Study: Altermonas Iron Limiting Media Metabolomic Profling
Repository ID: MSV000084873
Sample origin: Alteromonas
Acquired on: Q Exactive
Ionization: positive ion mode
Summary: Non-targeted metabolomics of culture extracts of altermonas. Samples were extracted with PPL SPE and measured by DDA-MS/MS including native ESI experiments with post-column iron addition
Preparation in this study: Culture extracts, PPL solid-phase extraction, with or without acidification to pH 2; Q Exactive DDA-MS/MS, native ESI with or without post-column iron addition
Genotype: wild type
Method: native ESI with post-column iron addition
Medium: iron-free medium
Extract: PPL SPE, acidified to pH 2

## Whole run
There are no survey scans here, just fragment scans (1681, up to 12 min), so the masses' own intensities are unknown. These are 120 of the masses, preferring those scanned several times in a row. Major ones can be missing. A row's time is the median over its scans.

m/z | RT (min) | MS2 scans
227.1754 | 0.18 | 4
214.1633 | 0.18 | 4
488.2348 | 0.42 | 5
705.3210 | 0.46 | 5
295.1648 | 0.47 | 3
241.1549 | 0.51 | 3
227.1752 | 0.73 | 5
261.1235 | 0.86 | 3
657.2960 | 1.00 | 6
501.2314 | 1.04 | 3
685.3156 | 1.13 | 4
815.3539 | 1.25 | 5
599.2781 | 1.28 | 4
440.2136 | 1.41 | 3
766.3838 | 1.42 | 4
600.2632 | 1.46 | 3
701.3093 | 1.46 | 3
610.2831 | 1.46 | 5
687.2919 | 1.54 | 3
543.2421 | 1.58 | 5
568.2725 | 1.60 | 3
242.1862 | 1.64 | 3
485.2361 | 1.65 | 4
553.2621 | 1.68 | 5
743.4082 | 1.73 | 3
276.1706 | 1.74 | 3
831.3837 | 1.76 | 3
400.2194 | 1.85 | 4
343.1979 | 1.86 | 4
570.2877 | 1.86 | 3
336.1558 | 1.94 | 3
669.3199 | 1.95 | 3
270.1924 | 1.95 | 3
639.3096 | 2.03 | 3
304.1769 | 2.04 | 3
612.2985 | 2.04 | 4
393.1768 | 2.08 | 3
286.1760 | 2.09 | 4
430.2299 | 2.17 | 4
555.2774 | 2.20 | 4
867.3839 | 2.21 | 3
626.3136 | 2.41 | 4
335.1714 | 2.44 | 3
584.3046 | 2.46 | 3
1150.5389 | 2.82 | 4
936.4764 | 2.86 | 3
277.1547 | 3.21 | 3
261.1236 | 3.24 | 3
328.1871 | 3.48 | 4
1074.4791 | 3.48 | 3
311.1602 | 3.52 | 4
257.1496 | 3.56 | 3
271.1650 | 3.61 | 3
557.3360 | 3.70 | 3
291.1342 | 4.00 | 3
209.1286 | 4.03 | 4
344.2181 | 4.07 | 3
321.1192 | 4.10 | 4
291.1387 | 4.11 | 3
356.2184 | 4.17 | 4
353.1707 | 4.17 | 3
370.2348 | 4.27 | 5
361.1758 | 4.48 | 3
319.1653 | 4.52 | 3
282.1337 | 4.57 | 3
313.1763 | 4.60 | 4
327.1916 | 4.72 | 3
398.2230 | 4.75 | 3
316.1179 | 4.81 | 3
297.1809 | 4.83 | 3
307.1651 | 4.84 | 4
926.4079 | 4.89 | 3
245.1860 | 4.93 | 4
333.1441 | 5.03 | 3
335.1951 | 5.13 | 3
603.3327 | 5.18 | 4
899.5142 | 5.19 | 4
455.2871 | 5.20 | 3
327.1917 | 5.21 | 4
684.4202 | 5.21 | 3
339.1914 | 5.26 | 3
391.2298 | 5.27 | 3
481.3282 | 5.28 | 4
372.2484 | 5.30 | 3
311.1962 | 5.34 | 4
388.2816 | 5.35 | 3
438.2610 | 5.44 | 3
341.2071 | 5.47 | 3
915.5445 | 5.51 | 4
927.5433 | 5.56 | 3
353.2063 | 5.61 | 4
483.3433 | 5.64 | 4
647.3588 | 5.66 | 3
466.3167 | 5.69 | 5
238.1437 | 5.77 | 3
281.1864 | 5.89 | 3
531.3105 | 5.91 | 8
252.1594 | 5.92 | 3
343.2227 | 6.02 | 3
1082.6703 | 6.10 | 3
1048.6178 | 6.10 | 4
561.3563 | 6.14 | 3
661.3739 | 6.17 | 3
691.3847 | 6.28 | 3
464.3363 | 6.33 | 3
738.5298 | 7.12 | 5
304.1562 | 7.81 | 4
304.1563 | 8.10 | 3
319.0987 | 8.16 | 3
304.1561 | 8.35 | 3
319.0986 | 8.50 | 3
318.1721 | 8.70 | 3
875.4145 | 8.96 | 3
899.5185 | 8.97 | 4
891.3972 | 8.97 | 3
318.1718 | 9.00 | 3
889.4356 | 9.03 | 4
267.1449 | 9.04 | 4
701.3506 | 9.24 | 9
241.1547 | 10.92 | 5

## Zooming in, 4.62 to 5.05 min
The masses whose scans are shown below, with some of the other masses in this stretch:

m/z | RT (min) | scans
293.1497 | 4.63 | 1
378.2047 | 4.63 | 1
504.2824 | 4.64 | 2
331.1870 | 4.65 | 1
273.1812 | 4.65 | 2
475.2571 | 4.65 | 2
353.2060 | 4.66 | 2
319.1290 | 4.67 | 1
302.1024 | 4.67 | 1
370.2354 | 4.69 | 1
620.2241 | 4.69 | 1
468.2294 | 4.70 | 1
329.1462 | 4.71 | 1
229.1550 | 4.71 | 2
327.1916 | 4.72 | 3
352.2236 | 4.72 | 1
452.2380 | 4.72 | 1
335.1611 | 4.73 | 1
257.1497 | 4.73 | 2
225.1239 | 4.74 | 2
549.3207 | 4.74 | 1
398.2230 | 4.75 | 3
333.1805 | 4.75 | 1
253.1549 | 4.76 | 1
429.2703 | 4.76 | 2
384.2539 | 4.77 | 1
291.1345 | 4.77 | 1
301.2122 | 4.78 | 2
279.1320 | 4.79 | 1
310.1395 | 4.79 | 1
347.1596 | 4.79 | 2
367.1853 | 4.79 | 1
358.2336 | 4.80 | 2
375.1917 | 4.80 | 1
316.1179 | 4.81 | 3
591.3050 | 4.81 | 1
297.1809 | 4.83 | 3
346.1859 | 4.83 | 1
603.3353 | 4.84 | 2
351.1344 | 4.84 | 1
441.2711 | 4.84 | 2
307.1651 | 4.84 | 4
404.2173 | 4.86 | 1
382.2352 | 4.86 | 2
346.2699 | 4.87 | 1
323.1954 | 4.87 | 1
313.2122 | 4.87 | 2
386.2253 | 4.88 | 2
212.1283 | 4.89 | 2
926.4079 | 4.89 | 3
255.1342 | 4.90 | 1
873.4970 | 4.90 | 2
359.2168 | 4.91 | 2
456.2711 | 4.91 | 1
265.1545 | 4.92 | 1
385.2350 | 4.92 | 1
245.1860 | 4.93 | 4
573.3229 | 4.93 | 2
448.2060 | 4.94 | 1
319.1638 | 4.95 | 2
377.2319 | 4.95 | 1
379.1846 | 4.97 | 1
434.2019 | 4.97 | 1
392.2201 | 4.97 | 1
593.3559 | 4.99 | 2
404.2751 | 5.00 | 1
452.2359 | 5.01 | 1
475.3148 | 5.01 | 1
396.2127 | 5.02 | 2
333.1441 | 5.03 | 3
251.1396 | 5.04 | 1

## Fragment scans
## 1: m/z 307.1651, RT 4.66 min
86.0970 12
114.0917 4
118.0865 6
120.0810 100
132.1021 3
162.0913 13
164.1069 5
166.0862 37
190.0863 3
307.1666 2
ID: Likely formula C16H22N2O4 ([M+H]+, ion C16H23N2O4+). (p = 0.89).
Peak assignments:
86.0970: C5H12N+
118.0865: C5H12NO2+
120.0810: C8H10N+
162.0913: C10H12NO+
164.1069: C10H14NO+
166.0862: C9H12NO2+
307.1666: C16H23N2O4+ precursor

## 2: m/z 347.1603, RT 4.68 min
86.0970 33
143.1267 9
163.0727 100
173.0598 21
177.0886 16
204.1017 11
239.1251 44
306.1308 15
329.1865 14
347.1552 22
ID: Likely formula C18H22N2O5 ([M+H]+, ion C18H23N2O5+).

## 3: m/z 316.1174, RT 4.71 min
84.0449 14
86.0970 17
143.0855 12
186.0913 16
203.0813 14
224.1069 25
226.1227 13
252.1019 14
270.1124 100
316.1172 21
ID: Likely formula C17H17NO5 ([M+H]+, ion C17H18NO5+). (p = 0.82).
Peak assignments:
84.0449: C4H6NO+
86.0970: C5H12N+
143.0855: C11H11+
186.0913: C12H12NO+
224.1069: C15H14NO+
226.1227: C15H16NO+
252.1019: C16H14NO2+
270.1124: C16H16NO3+
316.1172: C17H18NO5+ precursor

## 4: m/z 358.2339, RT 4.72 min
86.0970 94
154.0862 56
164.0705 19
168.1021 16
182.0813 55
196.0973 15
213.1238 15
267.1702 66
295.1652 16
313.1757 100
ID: Best ion formula, uncertain: C17H32N3O5+. A better scan would help confirm this. (p = 0.81).
Peak assignments:
86.0970: C5H12N+
154.0862: C8H12NO2+
164.0705: C9H10NO2+
168.1021: C9H14NO2+
182.0813: C9H12NO3+
196.0973: C10H14NO3+
213.1238: C10H17N2O3+
267.1702: C14H23N2O3+
295.1652: C15H23N2O4+
313.1757: C15H25N2O5+

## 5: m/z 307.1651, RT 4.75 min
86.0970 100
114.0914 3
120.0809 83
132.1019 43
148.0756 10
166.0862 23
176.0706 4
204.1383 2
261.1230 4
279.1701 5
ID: Ion formula C16H23N2O4+; adduct and structure open. (p = 1.00).
Peak assignments:
86.0970: C5H12N+
120.0809: C8H10N+
132.1019: C6H14NO2+
148.0756: C9H10NO+
166.0862: C9H12NO2+
279.1701: C15H23N2O3+

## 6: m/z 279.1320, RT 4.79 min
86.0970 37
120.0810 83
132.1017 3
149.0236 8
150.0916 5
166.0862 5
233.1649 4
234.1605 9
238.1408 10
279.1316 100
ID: Ion formula C12H20N2NaO4+; adduct and structure open. Another ion of the same compound would help confirm this. (p = 0.95).
Peak assignments:
86.0970: C5H12N+
120.0810: C8H10N+
149.0236: C8H5O3+
150.0916: C9H12NO+
166.0862: C9H12NO2+
279.1316: C12H20N2NaO4+ precursor

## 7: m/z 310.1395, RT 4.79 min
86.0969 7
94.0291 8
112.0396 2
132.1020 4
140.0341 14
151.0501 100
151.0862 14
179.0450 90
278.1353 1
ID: Likely formula C14H19N3O5 ([M+H]+, ion C14H20N3O5+). (p = 0.99).
Peak assignments:
86.0969: C5H12N+
94.0291: C5H4NO+
140.0341: C6H6NO3+
151.0501: C7H7N2O2+
151.0862: C8H11N2O+
179.0450: C8H7N2O3+
Possible structures for C14H19N3O5 [M+H]+ (probability):
CC(C)CC(NC(=O)CNC(=O)c1ncccc1O)C(=O)O (in silico) (17%)
CC(C)CC(NC(=O)CNC(=O)c1cccc(=O)[nH]1)C(=O)O (in silico) (3%)
not listed (80%)

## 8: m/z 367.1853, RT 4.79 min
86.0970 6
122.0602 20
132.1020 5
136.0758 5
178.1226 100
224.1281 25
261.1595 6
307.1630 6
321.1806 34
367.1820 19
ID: Tentative formulas, best first: C18H27N2O6+, score 0.82. The first would be C18H26N2O6 as [M+H]+. Assuming C18H27N2O6+: fragments: 321.1806 C17H25N2O4+, 261.1595 C15H21N2O2+, 224.1281 C12H18NO3+, 178.1226 C11H16NO+, 136.0758 C8H10NO+, 132.1020 C6H14NO2+, 122.0602 C7H8NO+, 86.0970 C5H12N+. Losses from the precursor: CH2O2 to 321.1806.

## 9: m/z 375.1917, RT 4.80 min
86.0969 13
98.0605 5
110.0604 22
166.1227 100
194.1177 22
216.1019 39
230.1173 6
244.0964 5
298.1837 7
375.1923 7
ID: Likely formula C20H26N2O5 ([M+H]+, ion C20H27N2O5+). (p = 0.87).
Peak assignments:
86.0969: C5H12N+
98.0605: C5H8NO+
110.0604: C6H8NO+
166.1227: C10H16NO+
194.1177: C11H16NO2+
216.1019: C13H14NO2+
230.1173: C14H16NO2+
244.0964: C14H14NO3+
375.1923: C20H27N2O5+ precursor

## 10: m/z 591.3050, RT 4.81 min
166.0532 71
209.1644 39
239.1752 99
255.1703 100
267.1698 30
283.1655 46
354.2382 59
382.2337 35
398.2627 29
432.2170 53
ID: No annotation.

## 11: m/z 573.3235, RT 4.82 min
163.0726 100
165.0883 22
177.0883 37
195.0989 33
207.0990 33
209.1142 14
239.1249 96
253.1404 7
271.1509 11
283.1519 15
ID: No annotation.

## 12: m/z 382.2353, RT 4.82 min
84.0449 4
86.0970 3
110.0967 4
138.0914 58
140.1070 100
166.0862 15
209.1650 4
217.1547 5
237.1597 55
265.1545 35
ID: Tentative formulas, best first: C19H32N3O5+, score 0.16.

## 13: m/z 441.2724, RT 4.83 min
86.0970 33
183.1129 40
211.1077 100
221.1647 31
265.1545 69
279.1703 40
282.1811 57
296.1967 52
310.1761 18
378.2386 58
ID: Tentative formulas, best first: C21H37N4O6+, score 0.18. By mass alone: 86.0970 C5H12N+.

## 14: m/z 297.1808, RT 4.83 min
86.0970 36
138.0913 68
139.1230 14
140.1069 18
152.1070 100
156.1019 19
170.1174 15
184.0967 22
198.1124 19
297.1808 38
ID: Ion formula C15H25N2O4+; adduct and structure open. (p = 0.99).
Peak assignments:
86.0970: C5H12N+
138.0913: C8H12NO+
139.1230: C8H15N2+
140.1069: C8H14NO+
152.1070: C9H14NO+
156.1019: C8H14NO2+
170.1174: C9H16NO2+
184.0967: C9H14NO3+
198.1124: C10H16NO3+
297.1808: C15H25N2O4+ precursor

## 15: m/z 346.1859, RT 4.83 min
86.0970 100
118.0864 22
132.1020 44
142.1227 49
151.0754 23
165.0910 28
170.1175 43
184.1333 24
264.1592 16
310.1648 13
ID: Likely formula C16H27NO7 ([M+H]+, ion C16H28NO7+). (p = 0.86).
Peak assignments:
86.0970: C5H12N+
118.0864: C5H12NO2+
132.1020: C6H14NO2+
142.1227: C8H16NO+
151.0754: C9H11O2+
165.0910: C10H13O2+
170.1175: C9H16NO2+
184.1333: C10H18NO2+
264.1592: C15H22NO3+
310.1648: C16H24NO5+

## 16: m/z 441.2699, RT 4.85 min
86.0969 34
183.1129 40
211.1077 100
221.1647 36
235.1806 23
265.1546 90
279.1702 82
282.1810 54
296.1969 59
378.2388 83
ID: Tentative formulas, best first: C21H37N4O6+, score 0.49. By mass alone: 86.0969 C5H12N+.

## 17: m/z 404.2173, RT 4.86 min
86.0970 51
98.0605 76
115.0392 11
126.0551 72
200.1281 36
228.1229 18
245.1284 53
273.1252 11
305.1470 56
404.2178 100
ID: By mass alone: 115.0392 C5H7O3+, 98.0605 C5H8NO+, 86.0970 C5H12N+.

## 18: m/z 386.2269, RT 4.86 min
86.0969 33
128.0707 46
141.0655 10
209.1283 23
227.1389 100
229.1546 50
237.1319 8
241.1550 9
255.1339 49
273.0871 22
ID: By mass alone: 141.0655 C6H9N2O2+, 86.0969 C5H12N+.

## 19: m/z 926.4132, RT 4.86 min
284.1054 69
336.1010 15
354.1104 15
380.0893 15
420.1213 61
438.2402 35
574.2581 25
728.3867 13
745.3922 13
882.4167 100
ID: Not annotated.

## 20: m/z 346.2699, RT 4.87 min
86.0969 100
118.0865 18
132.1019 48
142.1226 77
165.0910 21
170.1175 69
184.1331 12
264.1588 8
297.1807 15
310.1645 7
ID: Best ion formula, uncertain: C17H36N3O4+. (p = 0.51).
Peak assignments:
86.0969: C5H12N+
118.0865: C5H12NO2+
132.1019: C6H14NO2+
142.1226: C8H16NO+
165.0910: C10H13O2+
170.1175: C9H16NO2+
184.1331: C10H18NO2+

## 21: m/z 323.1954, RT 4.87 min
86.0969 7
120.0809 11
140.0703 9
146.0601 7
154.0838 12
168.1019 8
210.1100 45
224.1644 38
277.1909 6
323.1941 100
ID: Likely formula C15H28N2O4 ([M+Na]+, ion C15H28N2NaO4+). (p = 0.83).
Peak assignments:
86.0969: C5H12N+
120.0809: C8H10N+
140.0703: C7H10NO2+
146.0601: C9H8NO+
154.0838: C6H13NNaO2+
168.1019: C9H14NO2+
210.1100: C9H17NNaO3+
224.1644: C13H22NO2+
323.1941: C15H28N2NaO4+ precursor

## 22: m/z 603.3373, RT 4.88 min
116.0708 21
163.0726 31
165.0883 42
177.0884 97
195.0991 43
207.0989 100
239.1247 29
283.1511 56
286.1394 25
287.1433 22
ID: By mass alone: 116.0708 C5H10NO2+.

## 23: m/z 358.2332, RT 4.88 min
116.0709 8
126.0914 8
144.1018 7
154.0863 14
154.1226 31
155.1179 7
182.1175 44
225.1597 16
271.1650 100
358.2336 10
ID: Best ion formula, uncertain: C17H32N3O5+. (p = 0.86).
Peak assignments:
116.0709: C5H10NO2+
126.0914: C7H12NO+
144.1018: C7H14NO2+
154.0863: C8H12NO2+
154.1226: C9H16NO+
155.1179: C8H15N2O+
182.1175: C10H16NO2+
225.1597: C12H21N2O2+
271.1650: C13H23N2O4+
358.2336: C17H32N3O5+ precursor

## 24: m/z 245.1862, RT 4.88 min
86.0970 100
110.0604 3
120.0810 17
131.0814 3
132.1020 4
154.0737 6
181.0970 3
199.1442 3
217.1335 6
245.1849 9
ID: Likely formula C12H24N2O3 ([M+H]+, ion C12H25N2O3+). (p = 0.97).
Peak assignments:
86.0970: C5H12N+
120.0810: C8H10N+
132.1020: C6H14NO2+
245.1849: C12H25N2O3+ precursor

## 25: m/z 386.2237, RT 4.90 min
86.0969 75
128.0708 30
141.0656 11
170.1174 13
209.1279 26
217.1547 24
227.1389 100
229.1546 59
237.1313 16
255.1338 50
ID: By mass alone: 141.0656 C6H9N2O2+, 128.0708 C6H10NO2+, 86.0969 C5H12N+.

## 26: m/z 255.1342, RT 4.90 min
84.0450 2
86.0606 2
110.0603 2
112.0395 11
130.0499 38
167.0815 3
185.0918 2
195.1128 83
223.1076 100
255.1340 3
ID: Best ion formula, uncertain: C12H19N2O4+. (p = 0.51).
Peak assignments:
112.0395: C5H6NO2+
130.0499: C5H8NO3+
195.1128: C10H15N2O2+
223.1076: C11H15N2O3+
255.1340: C12H19N2O4+ precursor

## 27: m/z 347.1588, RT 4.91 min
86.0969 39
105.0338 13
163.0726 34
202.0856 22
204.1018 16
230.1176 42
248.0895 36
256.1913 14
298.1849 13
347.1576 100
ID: By mass alone: 86.0969 C5H12N+.

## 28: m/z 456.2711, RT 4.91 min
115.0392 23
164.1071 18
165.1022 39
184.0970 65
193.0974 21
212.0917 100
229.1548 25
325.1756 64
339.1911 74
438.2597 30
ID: Best ion formula, uncertain: C22H38N3O7+. (p = 0.74).
Peak assignments:
115.0392: C5H7O3+
164.1071: C10H14NO+
165.1022: C9H13N2O+
184.0970: C9H14NO3+
193.0974: C10H13N2O2+
212.0917: C10H14NO4+
229.1548: C11H21N2O3+
325.1756: C16H25N2O5+
339.1911: C17H27N2O5+
438.2597: C22H36N3O6+
Possible structures for C22H37N3O7 [M+H]+ (probability):
CCC(C)C1NC(=O)C(CC(=O)O)NC(=O)C(CC(C)C)OC(=O)C(CC(C)C)NC1=O (in silico) (5%)
CCC(C)C1NC(=O)C(CC(=O)O)NC(=O)C(CC(C)C)OC(=O)C(C(C)CC)NC1=O (in silico) (5%)
not listed (90%)

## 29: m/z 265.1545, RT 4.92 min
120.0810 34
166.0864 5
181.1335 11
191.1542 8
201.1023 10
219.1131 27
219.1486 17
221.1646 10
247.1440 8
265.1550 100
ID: Ion formula C14H21N2O3+; adduct and structure open. (p = 0.99).
Peak assignments:
120.0810: C8H10N+
166.0864: C9H12NO2+
181.1335: C10H17N2O+
191.1542: C12H19N2+
201.1023: C12H13N2O+
219.1131: C12H15N2O2+
219.1486: C13H19N2O+
221.1646: C13H21N2O+
247.1440: C14H19N2O2+
265.1550: C14H21N2O3+ precursor

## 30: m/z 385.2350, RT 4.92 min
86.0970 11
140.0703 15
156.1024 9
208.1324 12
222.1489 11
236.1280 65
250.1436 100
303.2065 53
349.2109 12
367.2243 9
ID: Tentative formulas, best first: C19H33N2O6+, score 0.75. The first would be C19H32N2O6 as [M+H]+. Assuming C19H33N2O6+: fragment formulas: 367.2243 C19H31N2O5+, 349.2109 C19H29N2O4+, 303.2065 C18H27N2O2+, 250.1436 C14H20NO3+, 236.1280 C13H18NO3+, 222.1489 C13H20NO2+, 208.1324 C12H18NO2+, 156.1024 C8H14NO2+, 140.0703 C7H10NO2+, 86.0970 C5H12N+.

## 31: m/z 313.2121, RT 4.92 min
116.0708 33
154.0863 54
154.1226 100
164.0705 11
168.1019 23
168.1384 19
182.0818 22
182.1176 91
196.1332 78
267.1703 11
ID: Likely formula C16H28N2O4 ([M+H]+, ion C16H29N2O4+). (p = 0.98).
Peak assignments:
116.0708: C5H10NO2+
154.0863: C8H12NO2+
154.1226: C9H16NO+
164.0705: C9H10NO2+
168.1019: C9H14NO2+
168.1384: C10H18NO+
182.0818: C9H12NO3+
182.1176: C10H16NO2+
196.1332: C11H18NO2+
267.1703: C14H23N2O3+

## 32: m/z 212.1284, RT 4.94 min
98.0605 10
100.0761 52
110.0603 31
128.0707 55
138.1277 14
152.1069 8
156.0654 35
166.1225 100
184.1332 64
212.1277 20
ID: Likely formula C11H17NO3 ([M+H]+, ion C11H18NO3+). (p = 0.80).
Peak assignments:
98.0605: C5H8NO+
100.0761: C5H10NO+
110.0603: C6H8NO+
128.0707: C6H10NO2+
138.1277: C9H16N+
152.1069: C9H14NO+
156.0654: C7H10NO3+
166.1225: C10H16NO+
184.1332: C10H18NO2+
212.1277: C11H18NO3+ precursor

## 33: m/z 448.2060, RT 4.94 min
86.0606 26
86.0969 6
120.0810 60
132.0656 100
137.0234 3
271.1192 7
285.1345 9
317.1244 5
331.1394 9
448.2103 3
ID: By mass alone: 132.0656 C5H10NO3+, 120.0810 C8H10N+, 86.0969 C5H12N+, 86.0606 C4H8NO+.

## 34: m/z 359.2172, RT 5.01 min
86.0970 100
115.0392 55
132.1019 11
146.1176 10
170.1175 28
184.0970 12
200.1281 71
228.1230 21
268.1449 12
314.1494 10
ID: Likely formula C17H30N2O6 ([M+H]+, ion C17H31N2O6+). (p = 0.93).
Peak assignments:
86.0970: C5H12N+
115.0392: C5H7O3+
132.1019: C6H14NO2+
146.1176: C7H16NO2+
170.1175: C9H16NO2+
184.0970: C9H14NO3+
200.1281: C10H18NO3+
228.1230: C11H18NO4+
Possible structures for C17H30N2O6 [M+H]+ (probability):
CCC(C)C(NC(=O)C(NC(=O)CCCC(=O)O)C(C)CC)C(=O)O (in silico) (12%)
not listed (88%)

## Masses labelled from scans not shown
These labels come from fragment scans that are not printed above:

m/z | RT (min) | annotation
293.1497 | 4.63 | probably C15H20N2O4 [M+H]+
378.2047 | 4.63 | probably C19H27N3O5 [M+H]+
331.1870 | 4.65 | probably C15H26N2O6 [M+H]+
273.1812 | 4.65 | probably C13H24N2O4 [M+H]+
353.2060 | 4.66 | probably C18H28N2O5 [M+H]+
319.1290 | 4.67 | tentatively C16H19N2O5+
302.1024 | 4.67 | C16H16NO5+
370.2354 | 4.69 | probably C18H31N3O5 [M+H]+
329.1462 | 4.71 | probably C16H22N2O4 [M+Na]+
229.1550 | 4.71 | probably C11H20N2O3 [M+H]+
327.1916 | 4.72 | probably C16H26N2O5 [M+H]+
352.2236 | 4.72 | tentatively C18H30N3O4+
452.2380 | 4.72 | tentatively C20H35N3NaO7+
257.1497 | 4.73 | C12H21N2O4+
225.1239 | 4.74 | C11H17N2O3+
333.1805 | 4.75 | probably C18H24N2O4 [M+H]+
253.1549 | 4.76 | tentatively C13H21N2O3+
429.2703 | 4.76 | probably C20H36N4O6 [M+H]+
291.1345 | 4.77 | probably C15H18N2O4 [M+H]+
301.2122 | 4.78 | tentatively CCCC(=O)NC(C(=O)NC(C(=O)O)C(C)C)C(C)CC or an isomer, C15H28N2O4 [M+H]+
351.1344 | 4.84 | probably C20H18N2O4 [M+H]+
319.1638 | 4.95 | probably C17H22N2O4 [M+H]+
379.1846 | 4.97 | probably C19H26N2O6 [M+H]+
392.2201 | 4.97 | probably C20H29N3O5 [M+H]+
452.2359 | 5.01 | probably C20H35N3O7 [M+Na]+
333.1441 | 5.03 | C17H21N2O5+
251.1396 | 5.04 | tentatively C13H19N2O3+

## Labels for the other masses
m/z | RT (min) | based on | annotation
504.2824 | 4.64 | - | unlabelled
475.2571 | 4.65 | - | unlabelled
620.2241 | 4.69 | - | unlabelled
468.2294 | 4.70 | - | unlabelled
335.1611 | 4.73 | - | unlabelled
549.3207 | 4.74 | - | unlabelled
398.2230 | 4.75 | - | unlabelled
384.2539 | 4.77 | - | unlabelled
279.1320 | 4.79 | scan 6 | probably C12H20N2NaO4+
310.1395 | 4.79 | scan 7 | probably C14H19N3O5 [M+H]+
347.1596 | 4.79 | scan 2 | probably C18H22N2O5 [M+H]+
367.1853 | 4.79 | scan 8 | unlabelled
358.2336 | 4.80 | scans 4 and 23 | tentatively C17H32N3O5+
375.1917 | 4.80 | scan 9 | probably C20H26N2O5 [M+H]+
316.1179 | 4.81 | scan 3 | probably C17H17NO5 [M+H]+
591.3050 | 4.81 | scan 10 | unlabelled
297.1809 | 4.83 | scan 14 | C15H25N2O4+
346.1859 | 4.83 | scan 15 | probably C16H27NO7 [M+H]+
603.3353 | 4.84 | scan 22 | unlabelled
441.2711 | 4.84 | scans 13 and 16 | unlabelled
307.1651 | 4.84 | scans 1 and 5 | probably C16H22N2O4 [M+H]+
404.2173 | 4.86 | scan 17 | unlabelled
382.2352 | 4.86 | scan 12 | unlabelled
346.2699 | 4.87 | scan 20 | tentatively C17H36N3O4+
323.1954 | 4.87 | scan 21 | probably C15H28N2O4 [M+Na]+
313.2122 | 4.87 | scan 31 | probably C16H28N2O4 [M+H]+
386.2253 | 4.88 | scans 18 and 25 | unlabelled
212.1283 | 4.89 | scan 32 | probably C11H17NO3 [M+H]+
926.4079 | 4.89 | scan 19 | unlabelled
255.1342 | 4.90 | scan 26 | tentatively C12H19N2O4+
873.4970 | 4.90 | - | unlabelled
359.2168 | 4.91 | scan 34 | probably C17H30N2O6 [M+H]+
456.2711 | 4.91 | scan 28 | tentatively C22H38N3O7+
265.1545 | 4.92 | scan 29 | C14H21N2O3+
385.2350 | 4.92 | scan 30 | unlabelled
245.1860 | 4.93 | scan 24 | probably C12H24N2O3 [M+H]+
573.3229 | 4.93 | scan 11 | unlabelled
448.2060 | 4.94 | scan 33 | unlabelled
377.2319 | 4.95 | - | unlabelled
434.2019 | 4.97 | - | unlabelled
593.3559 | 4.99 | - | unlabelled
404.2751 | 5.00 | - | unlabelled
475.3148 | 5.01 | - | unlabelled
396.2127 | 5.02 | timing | probably [M+NH4]+ of the molecule that gives 379.1846 (C19H26N2O6)

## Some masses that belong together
- At 4.97 min, 2 masses probably come from one molecule, C19H26N2O6: 379.1846 [M+H]+ and 396.2127 [M+NH4]+.